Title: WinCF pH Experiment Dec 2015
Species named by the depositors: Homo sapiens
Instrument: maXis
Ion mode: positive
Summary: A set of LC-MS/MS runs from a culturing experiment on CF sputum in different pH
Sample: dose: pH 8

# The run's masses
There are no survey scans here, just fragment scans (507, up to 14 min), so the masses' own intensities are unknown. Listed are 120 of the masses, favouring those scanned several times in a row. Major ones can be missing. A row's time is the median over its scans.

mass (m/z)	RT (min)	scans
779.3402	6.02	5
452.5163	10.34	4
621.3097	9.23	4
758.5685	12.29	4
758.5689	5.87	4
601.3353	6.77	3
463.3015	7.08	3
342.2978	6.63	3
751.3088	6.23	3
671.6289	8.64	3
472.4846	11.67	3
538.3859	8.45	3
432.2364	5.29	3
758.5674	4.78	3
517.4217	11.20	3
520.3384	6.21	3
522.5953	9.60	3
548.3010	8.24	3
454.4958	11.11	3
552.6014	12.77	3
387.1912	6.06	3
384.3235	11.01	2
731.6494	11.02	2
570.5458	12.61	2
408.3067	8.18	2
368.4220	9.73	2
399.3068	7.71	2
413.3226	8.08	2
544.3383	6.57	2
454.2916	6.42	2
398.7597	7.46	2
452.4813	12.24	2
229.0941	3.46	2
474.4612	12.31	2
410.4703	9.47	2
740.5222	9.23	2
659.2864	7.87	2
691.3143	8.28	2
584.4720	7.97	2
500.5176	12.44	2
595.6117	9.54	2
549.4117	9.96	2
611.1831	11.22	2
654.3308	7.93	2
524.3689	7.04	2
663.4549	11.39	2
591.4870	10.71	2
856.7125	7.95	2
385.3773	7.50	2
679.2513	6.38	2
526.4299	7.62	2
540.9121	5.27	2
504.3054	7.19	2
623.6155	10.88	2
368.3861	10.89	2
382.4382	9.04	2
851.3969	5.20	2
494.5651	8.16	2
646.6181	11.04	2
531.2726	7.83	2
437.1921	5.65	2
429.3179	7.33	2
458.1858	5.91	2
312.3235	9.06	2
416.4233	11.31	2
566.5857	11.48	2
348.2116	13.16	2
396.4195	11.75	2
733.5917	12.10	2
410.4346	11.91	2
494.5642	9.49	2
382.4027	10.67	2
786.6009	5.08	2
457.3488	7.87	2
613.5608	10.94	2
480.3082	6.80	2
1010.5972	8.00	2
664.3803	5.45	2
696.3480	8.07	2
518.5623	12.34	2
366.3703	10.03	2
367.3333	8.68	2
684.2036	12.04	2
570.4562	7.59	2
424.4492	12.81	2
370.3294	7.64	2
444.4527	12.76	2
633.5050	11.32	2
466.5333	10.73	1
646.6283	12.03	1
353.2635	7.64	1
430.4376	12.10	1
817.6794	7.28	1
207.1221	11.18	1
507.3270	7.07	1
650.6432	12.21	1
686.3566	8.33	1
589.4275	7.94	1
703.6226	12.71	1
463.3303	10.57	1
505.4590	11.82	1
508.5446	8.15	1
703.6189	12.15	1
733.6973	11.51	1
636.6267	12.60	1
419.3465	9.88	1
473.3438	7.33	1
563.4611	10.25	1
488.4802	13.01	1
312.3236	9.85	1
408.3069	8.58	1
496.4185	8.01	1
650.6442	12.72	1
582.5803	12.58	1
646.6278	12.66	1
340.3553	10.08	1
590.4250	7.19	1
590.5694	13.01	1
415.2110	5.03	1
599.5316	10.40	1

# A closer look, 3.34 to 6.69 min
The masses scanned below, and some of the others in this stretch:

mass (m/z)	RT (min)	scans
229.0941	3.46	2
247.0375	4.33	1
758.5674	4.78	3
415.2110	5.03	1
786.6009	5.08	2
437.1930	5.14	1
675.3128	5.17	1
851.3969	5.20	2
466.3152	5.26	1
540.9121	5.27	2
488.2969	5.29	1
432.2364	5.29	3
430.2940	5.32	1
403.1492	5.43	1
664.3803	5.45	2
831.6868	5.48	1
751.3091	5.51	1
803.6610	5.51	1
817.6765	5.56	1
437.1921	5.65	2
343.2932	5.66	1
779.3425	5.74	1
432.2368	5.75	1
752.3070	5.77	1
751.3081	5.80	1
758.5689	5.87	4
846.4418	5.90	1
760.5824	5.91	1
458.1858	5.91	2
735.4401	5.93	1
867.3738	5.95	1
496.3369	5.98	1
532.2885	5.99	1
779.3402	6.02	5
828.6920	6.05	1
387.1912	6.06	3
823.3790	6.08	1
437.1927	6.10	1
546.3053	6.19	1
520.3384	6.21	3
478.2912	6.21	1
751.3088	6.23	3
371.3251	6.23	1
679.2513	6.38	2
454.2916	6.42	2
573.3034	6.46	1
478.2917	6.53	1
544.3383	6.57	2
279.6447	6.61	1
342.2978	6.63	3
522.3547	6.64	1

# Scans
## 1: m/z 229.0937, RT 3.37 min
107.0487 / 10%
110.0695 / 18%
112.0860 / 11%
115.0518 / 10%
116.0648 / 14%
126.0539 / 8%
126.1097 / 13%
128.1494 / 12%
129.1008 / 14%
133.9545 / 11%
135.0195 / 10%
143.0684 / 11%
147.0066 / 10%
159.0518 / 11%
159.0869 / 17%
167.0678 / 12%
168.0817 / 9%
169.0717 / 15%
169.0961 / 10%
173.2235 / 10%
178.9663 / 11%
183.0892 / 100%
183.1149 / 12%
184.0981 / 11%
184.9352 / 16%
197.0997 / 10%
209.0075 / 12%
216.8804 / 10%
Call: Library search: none. No confident formula. Mass differences fit CH2O2 to 183.0892. Fragments with one fitting formula: 112.0860 C5H10N3+.

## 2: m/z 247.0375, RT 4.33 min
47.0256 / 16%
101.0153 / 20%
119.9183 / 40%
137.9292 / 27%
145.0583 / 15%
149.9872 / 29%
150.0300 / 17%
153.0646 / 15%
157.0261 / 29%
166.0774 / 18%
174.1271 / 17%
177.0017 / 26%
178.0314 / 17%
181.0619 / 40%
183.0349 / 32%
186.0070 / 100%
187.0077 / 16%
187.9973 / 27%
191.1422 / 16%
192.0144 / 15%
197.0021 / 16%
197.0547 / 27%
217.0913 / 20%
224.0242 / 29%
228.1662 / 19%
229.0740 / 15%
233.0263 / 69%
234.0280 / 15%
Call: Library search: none. No confident formula.

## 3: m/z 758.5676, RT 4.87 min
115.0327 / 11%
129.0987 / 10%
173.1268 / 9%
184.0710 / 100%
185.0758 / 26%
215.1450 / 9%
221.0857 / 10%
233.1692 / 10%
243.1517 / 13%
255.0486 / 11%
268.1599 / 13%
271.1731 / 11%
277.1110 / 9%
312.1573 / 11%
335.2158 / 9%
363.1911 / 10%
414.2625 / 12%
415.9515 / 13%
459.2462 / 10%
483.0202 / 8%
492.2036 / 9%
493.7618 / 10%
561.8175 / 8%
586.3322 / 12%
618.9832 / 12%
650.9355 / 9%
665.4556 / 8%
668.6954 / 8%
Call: Lipid: PC 34:2 (C42H80NO8P, [M+H]+).
Assigned peaks: 363.1911 C17H32O6P+ | 459.2462 C23H40O7P+

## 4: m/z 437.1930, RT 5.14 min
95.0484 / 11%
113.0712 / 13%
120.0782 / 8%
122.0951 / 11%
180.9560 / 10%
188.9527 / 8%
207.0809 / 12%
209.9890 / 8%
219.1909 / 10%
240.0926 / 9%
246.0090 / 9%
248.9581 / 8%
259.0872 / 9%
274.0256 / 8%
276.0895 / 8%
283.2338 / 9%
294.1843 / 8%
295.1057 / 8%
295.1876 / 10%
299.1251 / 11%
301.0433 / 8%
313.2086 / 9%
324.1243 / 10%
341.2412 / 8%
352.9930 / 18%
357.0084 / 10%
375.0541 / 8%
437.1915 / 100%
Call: Ion formula probably C24H30NaO6+. Another ion of the same compound would help confirm this.

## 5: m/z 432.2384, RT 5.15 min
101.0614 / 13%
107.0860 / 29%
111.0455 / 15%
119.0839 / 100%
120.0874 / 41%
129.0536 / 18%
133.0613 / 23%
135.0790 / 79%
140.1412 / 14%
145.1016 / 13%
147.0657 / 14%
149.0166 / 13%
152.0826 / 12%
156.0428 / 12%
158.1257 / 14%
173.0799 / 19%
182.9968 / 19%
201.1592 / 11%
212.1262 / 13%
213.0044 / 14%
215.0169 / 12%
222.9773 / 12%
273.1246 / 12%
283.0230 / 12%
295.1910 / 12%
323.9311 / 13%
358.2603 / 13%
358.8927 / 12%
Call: Ion formula probably C24H34NO6+. A better scan would help confirm this.

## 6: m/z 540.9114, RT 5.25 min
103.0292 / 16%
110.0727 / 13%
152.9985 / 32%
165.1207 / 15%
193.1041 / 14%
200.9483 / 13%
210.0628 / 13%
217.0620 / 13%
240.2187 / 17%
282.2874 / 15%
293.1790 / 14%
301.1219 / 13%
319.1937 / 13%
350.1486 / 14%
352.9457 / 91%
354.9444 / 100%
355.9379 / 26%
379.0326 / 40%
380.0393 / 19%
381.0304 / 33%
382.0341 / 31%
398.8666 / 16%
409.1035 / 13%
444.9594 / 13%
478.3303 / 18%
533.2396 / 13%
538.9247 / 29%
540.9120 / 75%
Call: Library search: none. No confident formula.

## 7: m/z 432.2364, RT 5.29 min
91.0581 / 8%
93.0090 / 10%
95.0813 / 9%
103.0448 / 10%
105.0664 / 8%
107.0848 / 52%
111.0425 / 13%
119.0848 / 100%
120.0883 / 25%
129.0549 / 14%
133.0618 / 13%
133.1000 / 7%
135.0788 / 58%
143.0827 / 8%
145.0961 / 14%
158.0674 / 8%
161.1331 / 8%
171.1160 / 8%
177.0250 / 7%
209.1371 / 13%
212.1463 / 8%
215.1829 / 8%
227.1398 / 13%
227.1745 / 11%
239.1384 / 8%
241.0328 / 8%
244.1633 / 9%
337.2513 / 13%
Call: The ion is C24H34NO6+. Confidence 0.99.
Assigned peaks: 107.0848 C8H11+ | 111.0425 C6H7O2+ | 119.0848 C9H11+ | 129.0549 C6H9O3+ | 133.1000 C10H13+ | 135.0788 C9H11O+ | 171.1160 C13H15+ | 209.1371 C9H21O5+

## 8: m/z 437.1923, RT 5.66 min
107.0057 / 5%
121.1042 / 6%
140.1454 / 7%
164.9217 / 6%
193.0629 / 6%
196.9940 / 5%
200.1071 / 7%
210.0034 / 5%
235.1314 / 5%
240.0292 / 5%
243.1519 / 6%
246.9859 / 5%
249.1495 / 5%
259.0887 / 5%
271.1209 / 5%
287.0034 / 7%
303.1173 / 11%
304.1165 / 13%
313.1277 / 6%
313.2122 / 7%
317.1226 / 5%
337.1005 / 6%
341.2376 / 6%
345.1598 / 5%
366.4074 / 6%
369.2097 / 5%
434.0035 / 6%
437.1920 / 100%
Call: Ion formula probably C24H30NaO6+. Another ion of the same compound would help confirm this.

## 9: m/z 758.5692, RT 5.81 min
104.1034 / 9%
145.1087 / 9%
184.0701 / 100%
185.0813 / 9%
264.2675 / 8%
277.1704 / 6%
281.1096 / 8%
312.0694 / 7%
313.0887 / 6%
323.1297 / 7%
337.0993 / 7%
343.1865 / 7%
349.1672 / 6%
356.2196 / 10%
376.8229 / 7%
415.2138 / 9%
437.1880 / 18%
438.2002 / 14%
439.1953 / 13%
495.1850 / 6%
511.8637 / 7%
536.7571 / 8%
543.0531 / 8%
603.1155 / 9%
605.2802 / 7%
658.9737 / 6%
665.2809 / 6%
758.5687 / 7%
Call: Ion formula probably C42H81NO8P+. A better scan would help confirm this.

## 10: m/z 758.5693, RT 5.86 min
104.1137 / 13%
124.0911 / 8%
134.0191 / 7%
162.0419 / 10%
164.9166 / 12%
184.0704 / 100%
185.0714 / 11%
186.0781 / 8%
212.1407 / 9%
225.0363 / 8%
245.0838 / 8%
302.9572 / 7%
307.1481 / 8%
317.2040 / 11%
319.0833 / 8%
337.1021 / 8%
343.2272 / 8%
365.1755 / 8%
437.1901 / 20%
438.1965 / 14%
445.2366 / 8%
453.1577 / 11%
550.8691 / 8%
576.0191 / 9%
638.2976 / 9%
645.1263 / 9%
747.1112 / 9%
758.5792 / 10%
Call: Ion formula probably C42H81NO8P+. A better scan would help confirm this.

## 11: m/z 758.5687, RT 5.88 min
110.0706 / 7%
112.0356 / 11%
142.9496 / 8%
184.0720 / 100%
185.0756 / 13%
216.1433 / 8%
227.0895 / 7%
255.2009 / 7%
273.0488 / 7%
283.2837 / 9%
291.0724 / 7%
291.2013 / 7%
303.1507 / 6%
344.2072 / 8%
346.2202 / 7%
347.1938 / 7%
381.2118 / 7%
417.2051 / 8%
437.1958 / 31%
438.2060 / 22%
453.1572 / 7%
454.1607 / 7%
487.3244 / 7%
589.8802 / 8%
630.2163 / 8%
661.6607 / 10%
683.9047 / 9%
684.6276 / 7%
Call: Fragments are those of a phosphatidylcholine. Mass fits PC 34:2, C42H80NO8P, as [M+H]+.
Assigned peaks: 227.0895 C11H15O5+

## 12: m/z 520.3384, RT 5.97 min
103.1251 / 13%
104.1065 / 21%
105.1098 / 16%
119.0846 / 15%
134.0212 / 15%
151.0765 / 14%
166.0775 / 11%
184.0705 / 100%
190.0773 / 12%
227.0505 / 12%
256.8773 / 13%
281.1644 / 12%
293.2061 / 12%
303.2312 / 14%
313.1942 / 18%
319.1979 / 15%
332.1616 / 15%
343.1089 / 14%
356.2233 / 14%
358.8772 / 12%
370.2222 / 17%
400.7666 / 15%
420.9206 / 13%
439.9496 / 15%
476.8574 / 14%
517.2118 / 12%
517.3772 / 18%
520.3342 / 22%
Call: Ion formula probably C26H51NO7P+. A better scan would help confirm this.

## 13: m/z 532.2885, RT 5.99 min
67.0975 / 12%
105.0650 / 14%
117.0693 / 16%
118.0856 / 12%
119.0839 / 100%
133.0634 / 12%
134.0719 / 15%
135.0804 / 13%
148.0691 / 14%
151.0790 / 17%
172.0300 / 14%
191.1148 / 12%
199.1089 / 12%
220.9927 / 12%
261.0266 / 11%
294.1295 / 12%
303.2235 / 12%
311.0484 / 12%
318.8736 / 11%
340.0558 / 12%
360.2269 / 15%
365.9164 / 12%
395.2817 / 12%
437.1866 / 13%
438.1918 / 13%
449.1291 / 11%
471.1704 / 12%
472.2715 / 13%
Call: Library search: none. No confident formula. Mass differences fit C2H4O2 to 472.2715. Fragments with one fitting formula: 135.0804 C9H11O+, 118.0856 C5H12NO2+, 117.0693 C9H9+, 105.0650 C3H9N2O2+.

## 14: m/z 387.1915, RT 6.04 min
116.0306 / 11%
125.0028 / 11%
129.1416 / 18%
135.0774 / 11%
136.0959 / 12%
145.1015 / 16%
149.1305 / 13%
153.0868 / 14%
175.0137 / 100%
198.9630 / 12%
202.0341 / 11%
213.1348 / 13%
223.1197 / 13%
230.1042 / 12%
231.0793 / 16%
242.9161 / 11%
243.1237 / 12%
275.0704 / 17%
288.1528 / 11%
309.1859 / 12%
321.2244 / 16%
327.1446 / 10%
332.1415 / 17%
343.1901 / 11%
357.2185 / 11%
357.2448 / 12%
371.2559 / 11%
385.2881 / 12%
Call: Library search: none. No confident formula. Fragments with one fitting formula: 145.1015 C11H13+, 136.0959 C5H14NO3+.

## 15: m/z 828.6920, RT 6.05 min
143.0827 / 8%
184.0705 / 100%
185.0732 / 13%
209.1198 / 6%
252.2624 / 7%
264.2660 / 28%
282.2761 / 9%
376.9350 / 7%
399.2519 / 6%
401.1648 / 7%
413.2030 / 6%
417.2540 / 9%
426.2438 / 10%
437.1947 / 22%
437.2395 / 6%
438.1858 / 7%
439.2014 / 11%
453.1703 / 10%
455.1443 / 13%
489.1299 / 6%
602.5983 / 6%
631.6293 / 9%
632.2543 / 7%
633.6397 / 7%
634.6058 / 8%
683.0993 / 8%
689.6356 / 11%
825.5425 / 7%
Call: A weak lead: SM 42:3;O2, C47H91N2O6P, [M+NH4]+. Confidence 0.58.
Assigned peaks: 264.2660 C18H34N+ | 282.2761 C18H36NO+

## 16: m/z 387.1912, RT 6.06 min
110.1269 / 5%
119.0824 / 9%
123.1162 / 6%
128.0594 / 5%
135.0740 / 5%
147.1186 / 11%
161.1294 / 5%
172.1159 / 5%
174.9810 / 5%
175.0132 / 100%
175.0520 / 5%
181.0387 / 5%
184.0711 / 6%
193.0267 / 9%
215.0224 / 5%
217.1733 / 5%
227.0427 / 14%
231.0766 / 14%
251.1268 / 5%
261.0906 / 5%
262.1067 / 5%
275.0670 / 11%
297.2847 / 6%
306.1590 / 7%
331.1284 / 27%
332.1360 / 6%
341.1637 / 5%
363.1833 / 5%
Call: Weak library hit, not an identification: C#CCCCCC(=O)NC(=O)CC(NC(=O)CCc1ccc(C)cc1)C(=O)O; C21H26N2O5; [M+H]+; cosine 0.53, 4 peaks. No confident formula. Mass differences fit C4H8 to 331.1284. Fragments with one fitting formula: 123.1162 C9H15+.

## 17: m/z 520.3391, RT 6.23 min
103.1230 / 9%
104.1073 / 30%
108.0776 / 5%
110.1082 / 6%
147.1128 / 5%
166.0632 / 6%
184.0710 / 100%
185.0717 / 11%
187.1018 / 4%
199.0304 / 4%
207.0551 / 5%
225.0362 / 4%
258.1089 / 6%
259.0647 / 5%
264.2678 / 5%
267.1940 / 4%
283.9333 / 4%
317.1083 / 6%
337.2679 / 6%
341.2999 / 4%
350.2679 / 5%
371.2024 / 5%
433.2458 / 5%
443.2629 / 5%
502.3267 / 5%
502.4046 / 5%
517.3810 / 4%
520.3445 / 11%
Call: Likely formula C26H50NO7P ([M+H]+, ion C26H51NO7P+). Confidence 0.98. Likely class: Glycerophospholipids.
Assigned peaks: 104.1073 C5H14NO+ | 166.0632 C5H13NO3P+ | 258.1089 C8H21NO6P+ | 264.2678 C18H34N+ | 267.1940 C16H27O3+ | 350.2679 C21H36NO3+ | 502.3267 C26H49NO6P+ loss of H2O

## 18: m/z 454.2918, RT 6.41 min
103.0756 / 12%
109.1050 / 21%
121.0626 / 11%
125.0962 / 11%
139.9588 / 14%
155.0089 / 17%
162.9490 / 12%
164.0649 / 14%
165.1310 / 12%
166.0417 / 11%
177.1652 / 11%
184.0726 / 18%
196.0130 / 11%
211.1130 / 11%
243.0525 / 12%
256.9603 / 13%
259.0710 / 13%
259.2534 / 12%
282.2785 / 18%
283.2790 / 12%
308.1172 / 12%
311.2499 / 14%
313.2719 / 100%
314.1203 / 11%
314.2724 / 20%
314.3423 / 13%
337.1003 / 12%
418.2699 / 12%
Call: Ion formula probably C21H45NO7P+.

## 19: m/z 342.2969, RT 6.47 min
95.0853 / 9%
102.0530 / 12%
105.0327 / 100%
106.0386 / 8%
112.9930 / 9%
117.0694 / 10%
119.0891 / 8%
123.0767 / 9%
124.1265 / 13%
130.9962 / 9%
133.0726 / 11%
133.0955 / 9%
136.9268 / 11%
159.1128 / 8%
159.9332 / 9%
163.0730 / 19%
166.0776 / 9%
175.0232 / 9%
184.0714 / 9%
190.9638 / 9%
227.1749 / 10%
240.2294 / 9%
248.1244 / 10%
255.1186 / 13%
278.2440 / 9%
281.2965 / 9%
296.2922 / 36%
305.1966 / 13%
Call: Ion formula probably C20H40NO3+. A better scan would help confirm this. Confidence 0.79.
Assigned peaks: 95.0853 C7H11+ | 105.0327 C7H5O+ | 117.0694 C9H9+ | 296.2922 C19H38NO+ loss of CH2O2

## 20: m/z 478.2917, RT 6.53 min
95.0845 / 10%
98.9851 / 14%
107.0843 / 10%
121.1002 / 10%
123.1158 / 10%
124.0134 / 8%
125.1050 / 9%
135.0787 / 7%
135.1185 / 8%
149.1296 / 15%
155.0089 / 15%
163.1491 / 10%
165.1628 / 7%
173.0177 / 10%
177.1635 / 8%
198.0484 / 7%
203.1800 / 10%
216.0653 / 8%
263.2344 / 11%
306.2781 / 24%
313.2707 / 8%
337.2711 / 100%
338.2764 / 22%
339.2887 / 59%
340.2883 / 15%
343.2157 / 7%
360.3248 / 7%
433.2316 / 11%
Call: Lipid: LPE 18:2 (C23H44NO7P, [M+H]+).
Assigned peaks: 95.0845 C7H11+ | 107.0843 C8H11+ | 121.1002 C9H13+ | 123.1158 C9H15+ | 155.0089 C3H8O5P+ | 165.1628 C12H21+ | 177.1635 C13H21+ | 203.1800 C15H23+ | 216.0653 C12H10NO3+ | 263.2344 C18H31O+ | 306.2781 C20H36NO+ | 313.2707 C19H37O3+ | 337.2711 C21H37O3+ | 339.2887 C21H39O3+ | 433.2316 C21H38O7P+ loss of C2H7N

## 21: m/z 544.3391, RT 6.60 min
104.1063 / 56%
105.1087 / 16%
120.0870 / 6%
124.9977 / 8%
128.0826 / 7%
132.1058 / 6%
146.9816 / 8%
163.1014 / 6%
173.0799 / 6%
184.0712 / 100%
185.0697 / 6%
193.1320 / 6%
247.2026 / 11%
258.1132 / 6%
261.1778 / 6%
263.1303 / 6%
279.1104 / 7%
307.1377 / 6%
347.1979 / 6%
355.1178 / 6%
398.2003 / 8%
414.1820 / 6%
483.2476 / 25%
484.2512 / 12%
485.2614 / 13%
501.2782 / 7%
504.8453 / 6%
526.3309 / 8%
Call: A weak lead: LPC 20:4, C28H50NO7P, [M+H]+. Confidence 0.58.
Assigned peaks: 104.1063 C5H14NO+ | 173.0799 C8H13O4+ | 258.1132 C15H16NO3+ | 347.1979 C17H32O5P+ | 485.2614 C25H42O7P+ loss of C3H9N | 526.3309 C28H49NO6P+ loss of H2O

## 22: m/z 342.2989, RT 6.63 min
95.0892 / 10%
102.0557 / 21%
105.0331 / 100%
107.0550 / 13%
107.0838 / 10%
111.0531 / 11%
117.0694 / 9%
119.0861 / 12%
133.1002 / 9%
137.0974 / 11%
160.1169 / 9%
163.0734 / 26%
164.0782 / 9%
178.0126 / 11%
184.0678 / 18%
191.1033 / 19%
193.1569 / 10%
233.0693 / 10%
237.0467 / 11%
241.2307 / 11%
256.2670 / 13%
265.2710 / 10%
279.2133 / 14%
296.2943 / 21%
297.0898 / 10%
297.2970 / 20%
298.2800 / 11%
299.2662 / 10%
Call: Ion formula probably C20H40NO3+. Some main peaks are unassigned, so the spectrum may be mixed.

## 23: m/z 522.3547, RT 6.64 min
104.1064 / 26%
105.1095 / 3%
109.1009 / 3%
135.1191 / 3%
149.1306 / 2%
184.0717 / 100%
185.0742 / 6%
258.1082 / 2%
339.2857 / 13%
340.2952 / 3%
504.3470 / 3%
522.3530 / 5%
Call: Lipid: LPC 18:1 (C26H52NO7P, [M+H]+).
Assigned peaks: 104.1064 C5H14NO+ | 339.2857 C21H39O3+ | 522.3530 C26H53NO7P+ precursor

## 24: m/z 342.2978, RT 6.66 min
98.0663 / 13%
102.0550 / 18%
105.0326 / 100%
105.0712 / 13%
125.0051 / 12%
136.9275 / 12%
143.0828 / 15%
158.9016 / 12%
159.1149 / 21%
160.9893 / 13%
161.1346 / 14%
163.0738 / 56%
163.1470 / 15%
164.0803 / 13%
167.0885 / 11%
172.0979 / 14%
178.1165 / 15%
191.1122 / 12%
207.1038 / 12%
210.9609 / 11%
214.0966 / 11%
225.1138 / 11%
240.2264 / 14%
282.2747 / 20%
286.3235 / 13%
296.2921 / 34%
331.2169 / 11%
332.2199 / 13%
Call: Ion formula probably C20H40NO3+. Some main peaks are unassigned, so the spectrum may be mixed.

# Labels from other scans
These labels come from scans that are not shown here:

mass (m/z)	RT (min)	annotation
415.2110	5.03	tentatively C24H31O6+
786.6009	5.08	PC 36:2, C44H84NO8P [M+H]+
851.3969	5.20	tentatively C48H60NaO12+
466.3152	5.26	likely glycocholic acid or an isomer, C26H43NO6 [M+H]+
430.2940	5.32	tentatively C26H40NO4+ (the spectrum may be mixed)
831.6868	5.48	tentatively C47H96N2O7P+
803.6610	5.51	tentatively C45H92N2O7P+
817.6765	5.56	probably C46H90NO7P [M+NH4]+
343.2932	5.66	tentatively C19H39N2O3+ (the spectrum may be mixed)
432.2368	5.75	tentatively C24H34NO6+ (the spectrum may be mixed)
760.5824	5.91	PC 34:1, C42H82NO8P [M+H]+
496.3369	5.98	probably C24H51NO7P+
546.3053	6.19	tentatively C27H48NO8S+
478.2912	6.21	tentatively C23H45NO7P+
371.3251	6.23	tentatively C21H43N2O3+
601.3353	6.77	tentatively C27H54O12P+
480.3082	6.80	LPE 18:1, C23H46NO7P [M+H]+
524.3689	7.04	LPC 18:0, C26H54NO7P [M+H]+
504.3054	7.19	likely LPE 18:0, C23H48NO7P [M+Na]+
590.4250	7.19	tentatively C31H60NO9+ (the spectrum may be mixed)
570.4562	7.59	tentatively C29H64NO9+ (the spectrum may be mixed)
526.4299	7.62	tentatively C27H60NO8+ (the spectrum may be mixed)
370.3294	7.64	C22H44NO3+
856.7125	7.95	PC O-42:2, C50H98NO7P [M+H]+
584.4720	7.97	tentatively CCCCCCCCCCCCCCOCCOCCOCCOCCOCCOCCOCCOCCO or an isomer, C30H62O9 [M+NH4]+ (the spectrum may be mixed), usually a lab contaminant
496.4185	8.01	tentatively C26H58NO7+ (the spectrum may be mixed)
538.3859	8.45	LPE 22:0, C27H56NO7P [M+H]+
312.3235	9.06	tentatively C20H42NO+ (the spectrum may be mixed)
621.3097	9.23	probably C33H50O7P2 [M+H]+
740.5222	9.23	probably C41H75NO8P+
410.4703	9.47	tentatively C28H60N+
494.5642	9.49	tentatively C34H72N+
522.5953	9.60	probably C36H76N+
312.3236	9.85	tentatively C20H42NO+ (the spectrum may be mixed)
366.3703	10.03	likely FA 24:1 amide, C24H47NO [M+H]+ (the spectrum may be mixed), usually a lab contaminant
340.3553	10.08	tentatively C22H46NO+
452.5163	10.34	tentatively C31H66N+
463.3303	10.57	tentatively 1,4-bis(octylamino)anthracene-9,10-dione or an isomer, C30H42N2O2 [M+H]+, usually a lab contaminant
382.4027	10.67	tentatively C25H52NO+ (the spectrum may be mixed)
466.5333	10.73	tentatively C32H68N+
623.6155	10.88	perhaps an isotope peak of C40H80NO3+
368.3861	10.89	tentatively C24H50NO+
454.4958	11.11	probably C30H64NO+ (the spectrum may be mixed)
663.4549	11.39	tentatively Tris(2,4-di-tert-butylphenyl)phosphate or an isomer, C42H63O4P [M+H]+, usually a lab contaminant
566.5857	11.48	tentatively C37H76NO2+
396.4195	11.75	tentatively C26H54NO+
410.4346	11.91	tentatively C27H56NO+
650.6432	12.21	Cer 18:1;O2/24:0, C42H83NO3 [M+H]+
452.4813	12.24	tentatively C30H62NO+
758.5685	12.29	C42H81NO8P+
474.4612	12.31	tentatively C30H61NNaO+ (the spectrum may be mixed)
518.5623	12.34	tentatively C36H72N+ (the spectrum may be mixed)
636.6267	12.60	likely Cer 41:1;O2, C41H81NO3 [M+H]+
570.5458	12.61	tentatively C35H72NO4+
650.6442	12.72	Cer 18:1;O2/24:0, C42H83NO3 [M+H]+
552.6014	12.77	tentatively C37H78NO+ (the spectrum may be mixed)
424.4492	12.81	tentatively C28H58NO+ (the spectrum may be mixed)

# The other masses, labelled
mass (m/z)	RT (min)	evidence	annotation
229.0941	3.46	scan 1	unknown
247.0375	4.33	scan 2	unknown
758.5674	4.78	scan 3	PC 34:2, C42H80NO8P [M+H]+
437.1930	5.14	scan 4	tentatively C24H30NaO6+
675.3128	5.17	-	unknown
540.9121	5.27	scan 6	unknown
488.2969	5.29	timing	probably [M+Na]+ of the molecule that gives 466.3152 (likely glycocholic acid or an isomer)
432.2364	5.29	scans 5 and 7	tentatively C24H34NO6+
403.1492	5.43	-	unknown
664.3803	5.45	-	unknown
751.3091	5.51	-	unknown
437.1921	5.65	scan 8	tentatively C24H30NaO6+
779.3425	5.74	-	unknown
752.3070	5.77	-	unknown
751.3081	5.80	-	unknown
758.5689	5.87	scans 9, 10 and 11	PC 34:2, C42H80NO8P [M+H]+
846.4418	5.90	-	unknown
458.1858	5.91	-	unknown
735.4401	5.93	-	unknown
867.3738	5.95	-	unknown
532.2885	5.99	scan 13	unknown
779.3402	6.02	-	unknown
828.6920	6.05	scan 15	tentatively SM 42:3;O2, C47H91N2O6P [M+NH4]+
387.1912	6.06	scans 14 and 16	unknown
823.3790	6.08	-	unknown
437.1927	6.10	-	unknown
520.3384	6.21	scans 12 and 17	probably C26H50NO7P [M+H]+
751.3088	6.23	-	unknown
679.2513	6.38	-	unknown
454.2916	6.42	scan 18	tentatively C21H45NO7P+
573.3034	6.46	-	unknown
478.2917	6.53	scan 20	LPE 18:2, C23H44NO7P [M+H]+
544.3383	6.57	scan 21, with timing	tentatively LPC 20:4, C28H50NO7P [M+H]+, though it may just be [M+Na]+ of the molecule that gives 522.3547 (LPC 18:1)
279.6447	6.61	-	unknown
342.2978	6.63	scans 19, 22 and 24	tentatively C20H40NO3+
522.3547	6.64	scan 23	LPC 18:1, C26H52NO7P [M+H]+
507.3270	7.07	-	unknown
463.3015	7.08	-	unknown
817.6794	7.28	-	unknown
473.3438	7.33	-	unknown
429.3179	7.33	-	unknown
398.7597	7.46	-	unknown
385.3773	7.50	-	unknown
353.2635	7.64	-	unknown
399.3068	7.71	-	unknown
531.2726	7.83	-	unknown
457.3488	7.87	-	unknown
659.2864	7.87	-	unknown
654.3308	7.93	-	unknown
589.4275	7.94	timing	probably [M+Na]+ of the molecule that gives 584.4720 (tentatively CCCCCCCCCCCCCCOCCOCCOCCOCCOCCOCCOCCOCCO or an isomer), usually a lab contaminant
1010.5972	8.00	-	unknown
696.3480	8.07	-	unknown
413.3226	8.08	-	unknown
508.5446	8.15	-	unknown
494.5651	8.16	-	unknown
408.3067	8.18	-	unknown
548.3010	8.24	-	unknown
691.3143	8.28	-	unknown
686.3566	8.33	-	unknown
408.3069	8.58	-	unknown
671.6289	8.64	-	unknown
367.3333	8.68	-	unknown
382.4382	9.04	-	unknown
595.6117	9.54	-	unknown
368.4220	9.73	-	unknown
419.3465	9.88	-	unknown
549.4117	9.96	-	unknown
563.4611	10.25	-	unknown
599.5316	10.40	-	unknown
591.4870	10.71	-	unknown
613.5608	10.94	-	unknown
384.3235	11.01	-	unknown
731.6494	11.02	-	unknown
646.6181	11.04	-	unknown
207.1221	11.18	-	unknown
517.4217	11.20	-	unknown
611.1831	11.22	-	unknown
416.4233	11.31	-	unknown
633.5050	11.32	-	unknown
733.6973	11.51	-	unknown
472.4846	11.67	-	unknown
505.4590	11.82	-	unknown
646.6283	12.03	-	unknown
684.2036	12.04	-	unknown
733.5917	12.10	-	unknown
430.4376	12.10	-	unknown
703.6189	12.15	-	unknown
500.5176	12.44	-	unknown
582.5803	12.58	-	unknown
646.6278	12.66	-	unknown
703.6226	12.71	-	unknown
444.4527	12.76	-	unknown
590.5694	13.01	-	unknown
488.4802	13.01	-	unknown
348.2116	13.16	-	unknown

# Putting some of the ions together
- At 5.26 min, 2 masses probably come from one molecule, likely glycocholic acid or an isomer (C26H43NO6): 466.3152 [M+H]+ and 488.2969 [M+Na]+.
- At 7.97 min, 2 masses probably come from one molecule, tentatively CCCCCCCCCCCCCCOCCOCCOCCOCCOCCOCCOCCOCCO or an isomer (C30H62O9), usually a lab contaminant: 584.4720 [M+NH4]+ and 589.4275 [M+Na]+.